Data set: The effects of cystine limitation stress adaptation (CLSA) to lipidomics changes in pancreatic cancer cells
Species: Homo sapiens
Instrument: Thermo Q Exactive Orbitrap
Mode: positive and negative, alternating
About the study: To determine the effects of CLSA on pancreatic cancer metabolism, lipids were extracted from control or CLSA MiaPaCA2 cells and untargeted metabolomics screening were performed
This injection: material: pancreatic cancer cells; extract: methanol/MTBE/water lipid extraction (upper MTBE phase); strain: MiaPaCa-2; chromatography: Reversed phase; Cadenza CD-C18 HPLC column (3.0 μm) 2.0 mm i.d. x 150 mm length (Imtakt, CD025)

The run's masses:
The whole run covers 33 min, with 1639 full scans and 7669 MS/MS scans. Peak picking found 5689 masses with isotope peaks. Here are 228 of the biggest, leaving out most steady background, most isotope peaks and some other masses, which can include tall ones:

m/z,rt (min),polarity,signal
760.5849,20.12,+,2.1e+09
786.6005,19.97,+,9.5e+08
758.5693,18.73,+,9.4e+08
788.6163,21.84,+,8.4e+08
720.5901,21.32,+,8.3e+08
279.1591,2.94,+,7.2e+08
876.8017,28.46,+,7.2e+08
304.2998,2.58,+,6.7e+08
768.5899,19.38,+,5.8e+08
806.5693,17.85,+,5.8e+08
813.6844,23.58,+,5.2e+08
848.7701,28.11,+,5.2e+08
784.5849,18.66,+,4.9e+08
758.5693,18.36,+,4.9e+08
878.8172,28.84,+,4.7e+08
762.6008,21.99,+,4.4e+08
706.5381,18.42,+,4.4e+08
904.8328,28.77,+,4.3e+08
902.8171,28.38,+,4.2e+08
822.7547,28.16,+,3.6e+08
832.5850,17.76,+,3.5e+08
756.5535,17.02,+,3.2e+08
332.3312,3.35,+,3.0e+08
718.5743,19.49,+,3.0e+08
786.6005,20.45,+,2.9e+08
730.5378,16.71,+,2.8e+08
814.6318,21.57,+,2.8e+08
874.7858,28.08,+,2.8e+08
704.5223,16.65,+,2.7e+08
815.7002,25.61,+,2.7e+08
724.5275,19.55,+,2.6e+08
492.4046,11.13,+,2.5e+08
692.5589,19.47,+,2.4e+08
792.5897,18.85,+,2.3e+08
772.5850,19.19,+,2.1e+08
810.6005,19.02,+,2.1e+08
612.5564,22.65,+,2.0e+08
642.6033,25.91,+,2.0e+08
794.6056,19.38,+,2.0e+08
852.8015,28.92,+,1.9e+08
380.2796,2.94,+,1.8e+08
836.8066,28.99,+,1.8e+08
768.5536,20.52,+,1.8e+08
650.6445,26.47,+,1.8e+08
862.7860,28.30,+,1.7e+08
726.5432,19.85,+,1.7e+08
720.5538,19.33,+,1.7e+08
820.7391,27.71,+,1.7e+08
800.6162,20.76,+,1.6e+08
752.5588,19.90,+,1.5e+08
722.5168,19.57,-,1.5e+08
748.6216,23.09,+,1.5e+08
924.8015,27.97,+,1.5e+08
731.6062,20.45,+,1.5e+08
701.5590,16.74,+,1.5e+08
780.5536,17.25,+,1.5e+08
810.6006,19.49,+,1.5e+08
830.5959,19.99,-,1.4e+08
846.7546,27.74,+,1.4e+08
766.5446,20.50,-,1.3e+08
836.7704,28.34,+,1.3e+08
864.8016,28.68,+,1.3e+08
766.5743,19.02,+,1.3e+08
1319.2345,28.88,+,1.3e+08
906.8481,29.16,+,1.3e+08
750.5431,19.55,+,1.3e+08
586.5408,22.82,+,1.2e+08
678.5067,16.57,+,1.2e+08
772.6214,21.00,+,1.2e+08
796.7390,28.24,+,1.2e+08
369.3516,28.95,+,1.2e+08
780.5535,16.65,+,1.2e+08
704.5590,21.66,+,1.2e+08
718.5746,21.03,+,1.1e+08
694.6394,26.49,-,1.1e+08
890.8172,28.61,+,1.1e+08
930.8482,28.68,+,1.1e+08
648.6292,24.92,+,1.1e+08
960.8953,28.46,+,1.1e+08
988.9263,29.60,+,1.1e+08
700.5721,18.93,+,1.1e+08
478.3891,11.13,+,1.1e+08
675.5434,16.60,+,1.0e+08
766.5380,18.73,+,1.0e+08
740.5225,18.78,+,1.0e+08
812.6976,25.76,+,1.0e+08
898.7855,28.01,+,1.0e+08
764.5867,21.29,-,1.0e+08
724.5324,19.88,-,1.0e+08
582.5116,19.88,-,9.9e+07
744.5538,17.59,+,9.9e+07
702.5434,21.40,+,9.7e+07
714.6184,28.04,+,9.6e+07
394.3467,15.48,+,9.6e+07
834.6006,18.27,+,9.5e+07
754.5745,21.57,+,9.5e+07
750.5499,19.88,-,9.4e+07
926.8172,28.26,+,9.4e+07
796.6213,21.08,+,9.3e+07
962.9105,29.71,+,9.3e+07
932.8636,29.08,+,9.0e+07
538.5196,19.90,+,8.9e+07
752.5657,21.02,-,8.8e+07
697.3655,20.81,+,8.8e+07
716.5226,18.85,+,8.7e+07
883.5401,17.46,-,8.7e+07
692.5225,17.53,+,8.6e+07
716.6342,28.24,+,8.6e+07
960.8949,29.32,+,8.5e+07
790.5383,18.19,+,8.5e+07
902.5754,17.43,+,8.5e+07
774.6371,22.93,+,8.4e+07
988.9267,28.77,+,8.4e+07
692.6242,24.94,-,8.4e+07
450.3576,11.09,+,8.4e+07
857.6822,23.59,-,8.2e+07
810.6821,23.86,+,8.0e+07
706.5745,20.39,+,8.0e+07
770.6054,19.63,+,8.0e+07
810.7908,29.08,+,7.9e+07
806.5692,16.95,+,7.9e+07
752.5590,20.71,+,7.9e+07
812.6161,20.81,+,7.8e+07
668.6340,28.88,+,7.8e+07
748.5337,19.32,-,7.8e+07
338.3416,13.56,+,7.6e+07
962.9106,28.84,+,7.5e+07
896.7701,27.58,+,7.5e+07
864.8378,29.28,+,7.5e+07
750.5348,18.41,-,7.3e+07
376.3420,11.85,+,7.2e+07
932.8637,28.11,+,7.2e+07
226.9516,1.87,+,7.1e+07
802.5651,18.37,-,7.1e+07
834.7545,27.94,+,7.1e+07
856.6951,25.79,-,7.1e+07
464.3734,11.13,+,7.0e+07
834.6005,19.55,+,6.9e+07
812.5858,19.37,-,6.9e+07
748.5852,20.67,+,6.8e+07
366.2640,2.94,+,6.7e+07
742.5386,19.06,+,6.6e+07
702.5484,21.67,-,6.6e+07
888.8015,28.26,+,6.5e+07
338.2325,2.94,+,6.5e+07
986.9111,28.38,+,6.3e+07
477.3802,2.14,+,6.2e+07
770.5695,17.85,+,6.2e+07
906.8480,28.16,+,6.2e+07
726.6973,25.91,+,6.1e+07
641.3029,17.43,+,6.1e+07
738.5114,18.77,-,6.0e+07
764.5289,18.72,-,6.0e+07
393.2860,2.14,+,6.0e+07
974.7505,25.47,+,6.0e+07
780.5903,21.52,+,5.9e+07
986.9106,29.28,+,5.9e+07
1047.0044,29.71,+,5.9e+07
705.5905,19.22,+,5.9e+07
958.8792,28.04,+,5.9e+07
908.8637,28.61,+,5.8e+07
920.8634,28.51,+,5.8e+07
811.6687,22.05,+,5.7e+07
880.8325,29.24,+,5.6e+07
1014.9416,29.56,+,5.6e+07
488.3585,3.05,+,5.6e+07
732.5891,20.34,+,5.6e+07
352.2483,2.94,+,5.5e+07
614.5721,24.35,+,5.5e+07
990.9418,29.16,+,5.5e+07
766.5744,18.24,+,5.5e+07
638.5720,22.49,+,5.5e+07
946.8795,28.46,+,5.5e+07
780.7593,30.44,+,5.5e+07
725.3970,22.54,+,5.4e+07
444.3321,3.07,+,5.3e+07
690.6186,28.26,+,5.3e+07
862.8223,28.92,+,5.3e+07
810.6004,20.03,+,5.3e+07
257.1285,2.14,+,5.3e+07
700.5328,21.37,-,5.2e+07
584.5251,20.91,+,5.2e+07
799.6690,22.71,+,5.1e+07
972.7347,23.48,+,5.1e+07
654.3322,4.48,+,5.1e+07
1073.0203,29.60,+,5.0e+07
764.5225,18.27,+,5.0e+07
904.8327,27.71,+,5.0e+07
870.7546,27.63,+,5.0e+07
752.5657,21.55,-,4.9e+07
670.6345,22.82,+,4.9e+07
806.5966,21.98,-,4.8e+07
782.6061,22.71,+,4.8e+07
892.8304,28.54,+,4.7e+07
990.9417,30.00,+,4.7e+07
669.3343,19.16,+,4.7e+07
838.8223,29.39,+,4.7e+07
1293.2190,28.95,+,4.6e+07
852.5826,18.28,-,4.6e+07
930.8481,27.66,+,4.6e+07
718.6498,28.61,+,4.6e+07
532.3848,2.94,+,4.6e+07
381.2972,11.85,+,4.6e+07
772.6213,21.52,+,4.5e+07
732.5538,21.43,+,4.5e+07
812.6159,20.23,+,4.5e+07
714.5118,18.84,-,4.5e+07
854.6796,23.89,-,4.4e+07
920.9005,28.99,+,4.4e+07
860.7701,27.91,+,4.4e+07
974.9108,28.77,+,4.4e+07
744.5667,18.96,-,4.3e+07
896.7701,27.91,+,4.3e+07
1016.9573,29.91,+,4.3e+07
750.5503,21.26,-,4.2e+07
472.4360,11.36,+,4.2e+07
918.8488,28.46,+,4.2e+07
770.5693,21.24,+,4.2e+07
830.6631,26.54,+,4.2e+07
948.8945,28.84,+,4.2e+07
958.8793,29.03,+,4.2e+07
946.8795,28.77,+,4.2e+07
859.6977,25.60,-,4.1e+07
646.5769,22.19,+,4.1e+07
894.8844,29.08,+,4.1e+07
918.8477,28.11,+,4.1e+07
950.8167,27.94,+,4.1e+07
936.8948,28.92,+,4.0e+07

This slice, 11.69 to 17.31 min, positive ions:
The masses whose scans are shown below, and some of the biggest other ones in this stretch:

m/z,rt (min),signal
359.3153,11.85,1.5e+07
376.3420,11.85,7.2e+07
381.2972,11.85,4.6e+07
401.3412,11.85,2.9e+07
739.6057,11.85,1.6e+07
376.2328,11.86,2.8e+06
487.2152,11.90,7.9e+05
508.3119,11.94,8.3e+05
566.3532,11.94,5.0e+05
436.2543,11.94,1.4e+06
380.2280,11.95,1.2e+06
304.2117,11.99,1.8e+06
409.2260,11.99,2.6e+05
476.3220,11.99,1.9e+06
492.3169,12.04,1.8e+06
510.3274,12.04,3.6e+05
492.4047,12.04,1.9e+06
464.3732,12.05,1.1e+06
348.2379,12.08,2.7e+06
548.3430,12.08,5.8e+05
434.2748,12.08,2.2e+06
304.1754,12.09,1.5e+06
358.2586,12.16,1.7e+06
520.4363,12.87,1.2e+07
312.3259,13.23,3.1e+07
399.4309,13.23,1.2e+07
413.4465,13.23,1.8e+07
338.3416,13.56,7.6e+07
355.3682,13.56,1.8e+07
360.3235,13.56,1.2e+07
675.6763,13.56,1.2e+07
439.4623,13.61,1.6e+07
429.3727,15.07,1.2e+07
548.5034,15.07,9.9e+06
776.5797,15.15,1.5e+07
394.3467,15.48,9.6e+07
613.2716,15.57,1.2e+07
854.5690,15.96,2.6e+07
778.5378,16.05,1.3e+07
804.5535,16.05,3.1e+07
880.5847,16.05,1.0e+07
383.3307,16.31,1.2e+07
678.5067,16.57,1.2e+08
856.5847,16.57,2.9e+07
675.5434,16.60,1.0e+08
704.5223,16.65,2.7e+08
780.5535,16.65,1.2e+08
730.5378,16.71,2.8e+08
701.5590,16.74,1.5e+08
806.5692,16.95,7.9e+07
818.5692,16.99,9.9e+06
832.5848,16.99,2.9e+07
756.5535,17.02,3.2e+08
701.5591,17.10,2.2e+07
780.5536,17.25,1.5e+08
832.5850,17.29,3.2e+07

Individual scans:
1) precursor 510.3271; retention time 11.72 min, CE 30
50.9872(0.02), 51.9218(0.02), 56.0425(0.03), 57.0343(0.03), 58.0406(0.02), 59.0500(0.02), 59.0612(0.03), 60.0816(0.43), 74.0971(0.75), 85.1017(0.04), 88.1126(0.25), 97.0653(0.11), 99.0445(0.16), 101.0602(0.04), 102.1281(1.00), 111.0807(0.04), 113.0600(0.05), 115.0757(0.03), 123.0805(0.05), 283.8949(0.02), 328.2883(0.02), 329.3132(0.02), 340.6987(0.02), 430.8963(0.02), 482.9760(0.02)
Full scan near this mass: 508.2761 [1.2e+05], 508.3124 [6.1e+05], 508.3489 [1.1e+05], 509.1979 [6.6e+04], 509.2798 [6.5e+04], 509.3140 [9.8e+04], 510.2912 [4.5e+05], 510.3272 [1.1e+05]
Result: Low-mass fragments fit 102.1281 C6H16N+, 99.0445 C5H7O2+, 88.1126 C5H14N+, 74.0971 C4H12N+, 60.0816 C3H10N+. Formula candidates: C24H48NO10+ 0.71. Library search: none. The spectrum may be mixed.

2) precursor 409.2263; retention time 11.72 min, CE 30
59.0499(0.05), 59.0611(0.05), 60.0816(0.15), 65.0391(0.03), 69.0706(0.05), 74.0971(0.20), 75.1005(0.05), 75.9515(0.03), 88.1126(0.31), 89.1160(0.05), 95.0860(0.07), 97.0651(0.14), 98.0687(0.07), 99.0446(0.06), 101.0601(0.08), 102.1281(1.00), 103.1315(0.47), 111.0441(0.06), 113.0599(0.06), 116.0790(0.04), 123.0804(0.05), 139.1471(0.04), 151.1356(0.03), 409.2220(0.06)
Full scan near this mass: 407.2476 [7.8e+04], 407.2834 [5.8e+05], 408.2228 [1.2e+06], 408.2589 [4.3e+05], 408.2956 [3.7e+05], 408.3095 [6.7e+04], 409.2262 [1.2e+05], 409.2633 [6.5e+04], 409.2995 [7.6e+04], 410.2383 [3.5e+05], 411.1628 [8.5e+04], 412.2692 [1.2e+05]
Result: Ion formula probably C18H34NO9+. The selected precursor is its M+1 isotope peak. The spectrum may be mixed.

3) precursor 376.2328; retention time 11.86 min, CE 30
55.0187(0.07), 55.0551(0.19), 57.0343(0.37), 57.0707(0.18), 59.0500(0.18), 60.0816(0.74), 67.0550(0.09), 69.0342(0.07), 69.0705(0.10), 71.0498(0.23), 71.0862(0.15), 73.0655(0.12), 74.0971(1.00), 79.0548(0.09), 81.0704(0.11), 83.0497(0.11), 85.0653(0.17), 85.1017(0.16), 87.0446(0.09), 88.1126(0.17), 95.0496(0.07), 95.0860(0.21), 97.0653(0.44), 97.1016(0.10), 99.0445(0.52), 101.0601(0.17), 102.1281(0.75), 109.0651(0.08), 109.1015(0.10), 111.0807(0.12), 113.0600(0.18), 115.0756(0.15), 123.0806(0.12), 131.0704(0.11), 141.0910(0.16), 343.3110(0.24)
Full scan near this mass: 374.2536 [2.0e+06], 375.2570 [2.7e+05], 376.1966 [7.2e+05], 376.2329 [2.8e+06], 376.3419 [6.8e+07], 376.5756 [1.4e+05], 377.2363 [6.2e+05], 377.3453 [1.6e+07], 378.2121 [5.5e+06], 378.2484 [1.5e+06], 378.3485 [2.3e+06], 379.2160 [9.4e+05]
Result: Ion formula probably C18H34NO7+. The spectrum may be mixed.

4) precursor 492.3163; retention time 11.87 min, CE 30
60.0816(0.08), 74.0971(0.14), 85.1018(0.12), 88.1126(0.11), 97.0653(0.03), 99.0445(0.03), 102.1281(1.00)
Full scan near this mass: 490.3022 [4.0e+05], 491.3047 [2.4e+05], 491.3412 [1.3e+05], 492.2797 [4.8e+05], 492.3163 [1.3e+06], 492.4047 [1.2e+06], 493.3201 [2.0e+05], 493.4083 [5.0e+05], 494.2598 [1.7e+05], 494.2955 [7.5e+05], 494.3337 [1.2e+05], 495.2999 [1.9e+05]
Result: Low-mass fragments fit 102.1281 C6H16N+, 88.1126 C5H14N+, 85.1018 C6H13+, 74.0971 C4H12N+, 60.0816 C3H10N+. Formula candidates: C24H46NO9+ 0.88. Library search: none. The spectrum may be mixed.

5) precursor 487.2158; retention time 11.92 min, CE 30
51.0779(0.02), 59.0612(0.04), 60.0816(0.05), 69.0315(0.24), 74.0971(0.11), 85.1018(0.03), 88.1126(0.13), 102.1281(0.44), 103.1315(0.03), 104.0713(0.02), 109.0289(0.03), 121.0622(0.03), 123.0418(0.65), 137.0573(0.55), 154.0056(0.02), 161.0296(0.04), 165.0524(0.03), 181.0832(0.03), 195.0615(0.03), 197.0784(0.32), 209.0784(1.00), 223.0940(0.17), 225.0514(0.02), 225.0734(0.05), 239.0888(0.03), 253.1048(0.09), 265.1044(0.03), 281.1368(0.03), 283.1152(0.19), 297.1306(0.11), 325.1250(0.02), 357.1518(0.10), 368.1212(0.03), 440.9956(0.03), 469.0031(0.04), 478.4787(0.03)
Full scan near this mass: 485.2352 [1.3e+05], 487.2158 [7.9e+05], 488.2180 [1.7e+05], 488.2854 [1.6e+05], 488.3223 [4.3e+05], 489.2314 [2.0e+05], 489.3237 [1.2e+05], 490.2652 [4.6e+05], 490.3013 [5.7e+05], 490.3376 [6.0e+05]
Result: Low-mass fragments fit 102.1281 C6H16N+, 88.1126 C5H14N+, 74.0971 C4H12N+, 60.0816 C3H10N+. Formula: undetermined. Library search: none.

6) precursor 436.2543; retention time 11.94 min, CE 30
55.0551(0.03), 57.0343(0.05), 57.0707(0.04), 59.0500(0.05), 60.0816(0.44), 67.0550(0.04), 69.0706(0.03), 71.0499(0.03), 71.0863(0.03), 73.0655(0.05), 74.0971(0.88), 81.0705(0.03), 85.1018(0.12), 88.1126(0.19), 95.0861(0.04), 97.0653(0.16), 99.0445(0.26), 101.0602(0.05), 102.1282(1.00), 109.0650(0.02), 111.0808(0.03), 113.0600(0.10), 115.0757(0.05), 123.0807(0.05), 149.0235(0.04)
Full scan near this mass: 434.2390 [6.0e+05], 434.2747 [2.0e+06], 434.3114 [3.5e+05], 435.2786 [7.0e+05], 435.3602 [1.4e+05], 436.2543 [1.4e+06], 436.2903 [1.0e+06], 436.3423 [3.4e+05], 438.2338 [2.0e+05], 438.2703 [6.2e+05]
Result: Ion formula probably C20H38NO9+. This spectrum alone may not be enough to confirm it.

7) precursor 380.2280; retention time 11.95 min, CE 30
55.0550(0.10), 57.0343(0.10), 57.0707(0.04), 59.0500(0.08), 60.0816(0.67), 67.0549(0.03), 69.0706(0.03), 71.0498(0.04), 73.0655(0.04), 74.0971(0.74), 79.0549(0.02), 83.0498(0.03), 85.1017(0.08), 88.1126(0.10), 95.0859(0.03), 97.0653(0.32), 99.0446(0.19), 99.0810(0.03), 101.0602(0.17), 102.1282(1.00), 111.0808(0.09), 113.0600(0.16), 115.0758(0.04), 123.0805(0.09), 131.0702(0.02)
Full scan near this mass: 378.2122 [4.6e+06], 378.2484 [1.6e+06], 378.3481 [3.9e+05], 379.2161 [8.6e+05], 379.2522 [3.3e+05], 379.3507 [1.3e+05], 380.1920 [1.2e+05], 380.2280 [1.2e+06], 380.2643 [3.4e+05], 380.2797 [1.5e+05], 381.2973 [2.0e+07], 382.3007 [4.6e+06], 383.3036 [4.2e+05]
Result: Ion formula probably C17H34NO8+. This ion alone may not settle the call.

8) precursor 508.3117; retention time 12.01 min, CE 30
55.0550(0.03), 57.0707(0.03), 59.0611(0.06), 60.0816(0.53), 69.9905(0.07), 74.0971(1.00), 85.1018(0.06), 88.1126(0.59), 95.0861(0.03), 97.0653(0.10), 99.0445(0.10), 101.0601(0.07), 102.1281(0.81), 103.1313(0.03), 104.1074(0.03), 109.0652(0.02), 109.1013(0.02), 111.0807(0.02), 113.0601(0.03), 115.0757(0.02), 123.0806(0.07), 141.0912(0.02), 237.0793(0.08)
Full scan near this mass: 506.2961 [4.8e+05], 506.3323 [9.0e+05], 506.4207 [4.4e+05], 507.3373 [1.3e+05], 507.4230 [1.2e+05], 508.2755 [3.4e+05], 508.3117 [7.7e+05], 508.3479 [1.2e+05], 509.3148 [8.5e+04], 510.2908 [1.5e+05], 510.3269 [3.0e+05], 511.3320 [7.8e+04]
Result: Low-mass fragments fit 102.1281 C6H16N+, 97.0653 C6H9O+, 88.1126 C5H14N+, 74.0971 C4H12N+, 60.0816 C3H10N+. Formula candidates: C24H46NO10+ 0.84. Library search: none.

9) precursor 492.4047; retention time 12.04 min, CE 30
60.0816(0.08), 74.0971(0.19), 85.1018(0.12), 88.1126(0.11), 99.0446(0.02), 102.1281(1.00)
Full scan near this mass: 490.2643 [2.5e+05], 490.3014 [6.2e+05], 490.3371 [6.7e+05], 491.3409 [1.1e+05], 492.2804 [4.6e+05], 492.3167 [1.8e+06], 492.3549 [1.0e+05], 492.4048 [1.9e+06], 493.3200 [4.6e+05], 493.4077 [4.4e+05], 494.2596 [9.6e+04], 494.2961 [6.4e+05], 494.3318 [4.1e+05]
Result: Ion formula probably C30H54NO4+. The spectrum may be mixed.

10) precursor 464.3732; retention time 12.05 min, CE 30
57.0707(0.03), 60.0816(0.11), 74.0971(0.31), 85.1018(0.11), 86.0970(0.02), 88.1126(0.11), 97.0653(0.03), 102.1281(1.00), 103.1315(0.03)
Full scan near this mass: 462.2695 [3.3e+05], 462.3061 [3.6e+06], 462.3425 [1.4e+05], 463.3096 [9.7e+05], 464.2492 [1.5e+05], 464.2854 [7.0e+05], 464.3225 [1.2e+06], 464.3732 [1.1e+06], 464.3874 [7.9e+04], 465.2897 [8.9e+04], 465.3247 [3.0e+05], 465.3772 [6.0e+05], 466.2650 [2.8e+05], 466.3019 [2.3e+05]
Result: Low-mass fragments fit 102.1281 C6H16N+, 88.1126 C5H14N+, 85.1018 C6H13+, 74.0971 C4H12N+, 60.0816 C3H10N+. Formula candidates: C28H50NO4+ 0.91. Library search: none. The spectrum may be mixed.

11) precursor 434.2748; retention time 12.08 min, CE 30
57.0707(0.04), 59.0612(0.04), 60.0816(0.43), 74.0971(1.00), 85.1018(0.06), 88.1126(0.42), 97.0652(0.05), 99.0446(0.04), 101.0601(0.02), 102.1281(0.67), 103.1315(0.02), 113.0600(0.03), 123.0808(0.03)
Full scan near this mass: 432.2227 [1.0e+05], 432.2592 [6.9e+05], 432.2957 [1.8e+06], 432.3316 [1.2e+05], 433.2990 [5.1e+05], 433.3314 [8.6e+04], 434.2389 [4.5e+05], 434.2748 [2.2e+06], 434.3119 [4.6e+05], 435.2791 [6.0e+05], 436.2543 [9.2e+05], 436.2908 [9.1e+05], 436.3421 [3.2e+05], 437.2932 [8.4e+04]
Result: Low-mass fragments fit 102.1281 C6H16N+, 88.1126 C5H14N+, 85.1018 C6H13+, 74.0971 C4H12N+, 60.0816 C3H10N+. Formula candidates: C21H40NO8+ 0.90. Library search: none.

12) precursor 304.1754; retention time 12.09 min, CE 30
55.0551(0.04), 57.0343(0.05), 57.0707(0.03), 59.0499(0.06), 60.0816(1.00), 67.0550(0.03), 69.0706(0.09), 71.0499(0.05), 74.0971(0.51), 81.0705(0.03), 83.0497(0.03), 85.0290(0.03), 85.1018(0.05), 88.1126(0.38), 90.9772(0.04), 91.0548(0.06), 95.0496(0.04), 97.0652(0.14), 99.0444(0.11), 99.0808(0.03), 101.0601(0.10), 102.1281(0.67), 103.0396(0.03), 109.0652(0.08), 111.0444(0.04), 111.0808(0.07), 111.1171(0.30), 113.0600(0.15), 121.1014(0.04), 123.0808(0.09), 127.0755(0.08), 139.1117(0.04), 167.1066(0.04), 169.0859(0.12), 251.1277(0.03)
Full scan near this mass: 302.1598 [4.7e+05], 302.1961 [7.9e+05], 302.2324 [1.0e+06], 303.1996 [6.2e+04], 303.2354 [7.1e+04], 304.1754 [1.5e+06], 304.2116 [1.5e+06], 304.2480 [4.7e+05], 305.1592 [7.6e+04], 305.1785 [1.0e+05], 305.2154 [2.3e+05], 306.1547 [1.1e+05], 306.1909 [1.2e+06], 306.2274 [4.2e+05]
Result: Ion formula probably C14H26NO6+. The spectrum may be mixed.

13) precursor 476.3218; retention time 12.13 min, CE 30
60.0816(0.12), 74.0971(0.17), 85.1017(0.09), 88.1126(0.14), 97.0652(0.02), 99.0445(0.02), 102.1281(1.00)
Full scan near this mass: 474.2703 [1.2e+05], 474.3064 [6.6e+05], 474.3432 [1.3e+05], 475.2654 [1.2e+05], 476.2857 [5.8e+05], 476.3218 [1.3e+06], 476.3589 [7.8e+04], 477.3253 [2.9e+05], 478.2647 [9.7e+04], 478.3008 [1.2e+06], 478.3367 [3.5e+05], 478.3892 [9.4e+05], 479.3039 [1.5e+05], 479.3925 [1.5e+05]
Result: Low-mass fragments fit 102.1281 C6H16N+, 88.1126 C5H14N+, 85.1017 C6H13+, 74.0971 C4H12N+, 60.0816 C3H10N+. Formula candidates: C24H46NO8+ 0.89. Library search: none.

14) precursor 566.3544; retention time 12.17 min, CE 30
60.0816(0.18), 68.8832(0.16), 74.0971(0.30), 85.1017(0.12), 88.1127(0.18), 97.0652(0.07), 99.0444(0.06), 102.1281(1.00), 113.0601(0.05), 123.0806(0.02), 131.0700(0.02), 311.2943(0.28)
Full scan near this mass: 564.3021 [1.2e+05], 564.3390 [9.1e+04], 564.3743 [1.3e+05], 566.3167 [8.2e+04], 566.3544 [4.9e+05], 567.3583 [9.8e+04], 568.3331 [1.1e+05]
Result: Low-mass fragments fit 102.1281 C6H16N+, 88.1127 C5H14N+, 85.1017 C6H13+, 74.0971 C4H12N+, 60.0816 C3H10N+. Formula candidates: C27H52NO11+ 0.84. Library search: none.

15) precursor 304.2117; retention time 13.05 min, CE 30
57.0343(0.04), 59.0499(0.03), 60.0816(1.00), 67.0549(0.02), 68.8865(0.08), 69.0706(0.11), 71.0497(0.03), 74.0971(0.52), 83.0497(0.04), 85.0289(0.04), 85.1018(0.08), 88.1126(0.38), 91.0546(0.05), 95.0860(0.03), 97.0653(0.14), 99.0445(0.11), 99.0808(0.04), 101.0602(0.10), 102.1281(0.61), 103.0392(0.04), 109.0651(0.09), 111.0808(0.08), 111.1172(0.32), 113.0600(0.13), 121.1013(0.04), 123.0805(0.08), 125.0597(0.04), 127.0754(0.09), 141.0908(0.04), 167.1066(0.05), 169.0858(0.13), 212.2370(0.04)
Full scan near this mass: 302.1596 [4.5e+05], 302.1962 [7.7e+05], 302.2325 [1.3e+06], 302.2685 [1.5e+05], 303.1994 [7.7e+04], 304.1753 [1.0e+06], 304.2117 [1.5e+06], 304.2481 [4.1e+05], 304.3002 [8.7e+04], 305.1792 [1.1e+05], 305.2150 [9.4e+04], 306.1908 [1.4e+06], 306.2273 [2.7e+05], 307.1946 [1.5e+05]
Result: Ion formula probably C15H30NO5+. This spectrum alone may not be enough to confirm it.

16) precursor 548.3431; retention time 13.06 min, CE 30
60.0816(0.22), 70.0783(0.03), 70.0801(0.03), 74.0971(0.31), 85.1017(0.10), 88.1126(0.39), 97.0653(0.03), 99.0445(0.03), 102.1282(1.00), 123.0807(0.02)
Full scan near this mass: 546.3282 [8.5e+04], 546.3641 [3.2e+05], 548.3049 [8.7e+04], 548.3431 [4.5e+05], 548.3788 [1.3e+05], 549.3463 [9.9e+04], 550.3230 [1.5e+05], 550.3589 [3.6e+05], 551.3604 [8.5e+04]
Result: Low-mass fragments fit 102.1282 C6H16N+, 88.1126 C5H14N+, 85.1017 C6H13+, 74.0971 C4H12N+, 60.0816 C3H10N+. Formula candidates: C27H50NO10+ 0.77. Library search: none.

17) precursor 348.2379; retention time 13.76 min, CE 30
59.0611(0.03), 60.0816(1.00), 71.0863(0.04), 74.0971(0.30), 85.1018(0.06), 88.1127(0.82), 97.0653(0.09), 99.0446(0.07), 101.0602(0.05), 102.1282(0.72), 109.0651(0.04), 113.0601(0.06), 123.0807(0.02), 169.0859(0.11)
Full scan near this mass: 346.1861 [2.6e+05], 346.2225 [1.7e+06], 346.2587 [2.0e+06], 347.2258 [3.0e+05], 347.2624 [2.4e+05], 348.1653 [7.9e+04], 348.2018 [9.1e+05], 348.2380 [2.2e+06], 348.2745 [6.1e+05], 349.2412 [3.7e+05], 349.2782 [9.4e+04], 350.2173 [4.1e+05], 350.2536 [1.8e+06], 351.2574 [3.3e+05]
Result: Ion formula probably C17H34NO6+.

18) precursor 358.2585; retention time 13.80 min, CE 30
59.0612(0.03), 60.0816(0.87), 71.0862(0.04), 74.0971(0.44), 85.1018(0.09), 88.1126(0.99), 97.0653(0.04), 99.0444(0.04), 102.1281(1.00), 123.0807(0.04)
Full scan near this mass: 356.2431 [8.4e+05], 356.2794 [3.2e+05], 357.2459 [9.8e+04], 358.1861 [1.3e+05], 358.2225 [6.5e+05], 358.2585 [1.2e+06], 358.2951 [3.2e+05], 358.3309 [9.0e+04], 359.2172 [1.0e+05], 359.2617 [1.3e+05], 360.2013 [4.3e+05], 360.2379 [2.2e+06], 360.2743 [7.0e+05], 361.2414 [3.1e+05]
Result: Ion formula probably C19H36NO5+. The spectrum may be mixed.

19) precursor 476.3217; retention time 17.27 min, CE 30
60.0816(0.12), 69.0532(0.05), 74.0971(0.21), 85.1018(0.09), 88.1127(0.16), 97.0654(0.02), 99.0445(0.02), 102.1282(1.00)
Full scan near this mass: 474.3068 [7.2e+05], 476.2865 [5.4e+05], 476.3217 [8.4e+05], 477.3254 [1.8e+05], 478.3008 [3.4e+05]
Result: Low-mass fragments fit 102.1282 C6H16N+, 88.1127 C5H14N+, 85.1018 C6H13+, 74.0971 C4H12N+, 60.0816 C3H10N+. Formula candidates: C24H46NO8+ 0.88. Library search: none.

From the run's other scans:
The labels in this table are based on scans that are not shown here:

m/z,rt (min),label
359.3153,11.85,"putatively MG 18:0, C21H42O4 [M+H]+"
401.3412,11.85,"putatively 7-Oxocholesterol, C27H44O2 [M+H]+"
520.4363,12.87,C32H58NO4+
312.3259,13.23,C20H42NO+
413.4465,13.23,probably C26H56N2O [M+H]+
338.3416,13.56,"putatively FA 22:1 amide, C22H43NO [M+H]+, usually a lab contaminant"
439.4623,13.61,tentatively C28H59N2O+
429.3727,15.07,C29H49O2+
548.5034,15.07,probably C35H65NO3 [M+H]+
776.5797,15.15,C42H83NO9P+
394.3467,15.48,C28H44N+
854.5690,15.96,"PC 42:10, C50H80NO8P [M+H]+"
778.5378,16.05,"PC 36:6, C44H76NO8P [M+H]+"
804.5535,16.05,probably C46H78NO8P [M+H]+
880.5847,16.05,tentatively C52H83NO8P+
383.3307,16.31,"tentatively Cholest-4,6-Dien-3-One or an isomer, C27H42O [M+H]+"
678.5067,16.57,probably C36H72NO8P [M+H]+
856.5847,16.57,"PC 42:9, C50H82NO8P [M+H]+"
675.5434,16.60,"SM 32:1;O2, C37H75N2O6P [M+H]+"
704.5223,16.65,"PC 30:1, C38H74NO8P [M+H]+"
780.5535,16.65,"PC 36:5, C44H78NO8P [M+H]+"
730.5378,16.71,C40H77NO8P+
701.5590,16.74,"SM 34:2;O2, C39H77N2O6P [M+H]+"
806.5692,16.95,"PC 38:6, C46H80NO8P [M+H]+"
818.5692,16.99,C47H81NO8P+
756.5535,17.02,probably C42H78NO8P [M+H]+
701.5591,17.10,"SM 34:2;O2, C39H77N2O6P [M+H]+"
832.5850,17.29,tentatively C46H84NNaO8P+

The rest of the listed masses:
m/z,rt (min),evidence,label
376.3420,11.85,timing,probably [M+NH4]+ of the molecule that gives 359.3153 (putatively MG 18:0)
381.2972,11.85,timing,probably [M+Na]+ of the molecule that gives 359.3153 (putatively MG 18:0)
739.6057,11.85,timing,probably [2M+Na]+ of the molecule that gives 359.3153 (putatively MG 18:0)
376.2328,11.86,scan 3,tentatively C18H34NO7+ (the spectrum may be mixed)
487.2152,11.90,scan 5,unassigned
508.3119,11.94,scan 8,unassigned
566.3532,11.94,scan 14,unassigned
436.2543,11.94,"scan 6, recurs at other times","tentatively C20H38NO9+ (perhaps background, or a peak's tail)"
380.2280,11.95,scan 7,tentatively C17H34NO8+
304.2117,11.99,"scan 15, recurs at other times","tentatively C15H30NO5+ (perhaps background, or a peak's tail)"
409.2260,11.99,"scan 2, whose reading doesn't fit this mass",unassigned
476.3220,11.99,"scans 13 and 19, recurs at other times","unassigned (perhaps background, or a peak's tail)"
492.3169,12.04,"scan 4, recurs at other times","unassigned (perhaps background, or a peak's tail)"
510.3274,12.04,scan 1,unassigned
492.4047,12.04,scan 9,tentatively C30H54NO4+ (the spectrum may be mixed)
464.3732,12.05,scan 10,unassigned
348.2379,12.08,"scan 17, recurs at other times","tentatively C17H34NO6+ (perhaps background, or a peak's tail)"
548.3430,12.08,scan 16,unassigned
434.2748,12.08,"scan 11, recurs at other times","unassigned (perhaps background, or a peak's tail)"
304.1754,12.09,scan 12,tentatively C14H26NO6+ (the spectrum may be mixed)
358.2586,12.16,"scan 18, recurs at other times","tentatively C19H36NO5+ (the spectrum may be mixed) (perhaps background, or a peak's tail)"
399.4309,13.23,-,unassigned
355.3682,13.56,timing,"probably [M+NH4]+ of the molecule that gives 338.3416 (putatively FA 22:1 amide), usually a lab contaminant"
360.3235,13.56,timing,"probably [M+Na]+ of the molecule that gives 338.3416 (putatively FA 22:1 amide), usually a lab contaminant"
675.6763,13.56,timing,"probably [2M+H]+ of the molecule that gives 338.3416 (putatively FA 22:1 amide), usually a lab contaminant"
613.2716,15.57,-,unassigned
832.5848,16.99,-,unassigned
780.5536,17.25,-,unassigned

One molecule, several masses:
- At 11.85 min, 4 masses probably come from one molecule, putatively MG 18:0 (C21H42O4): 359.3153 [M+H]+, 381.2972 [M+Na]+, 376.3420 [M+NH4]+ and 739.6057 [2M+Na]+.
- At 13.56 min, 4 masses probably come from one molecule, putatively FA 22:1 amide (C22H43NO), usually a lab contaminant: 338.3416 [M+H]+, 360.3235 [M+Na]+, 355.3682 [M+NH4]+ and 675.6763 [2M+H]+.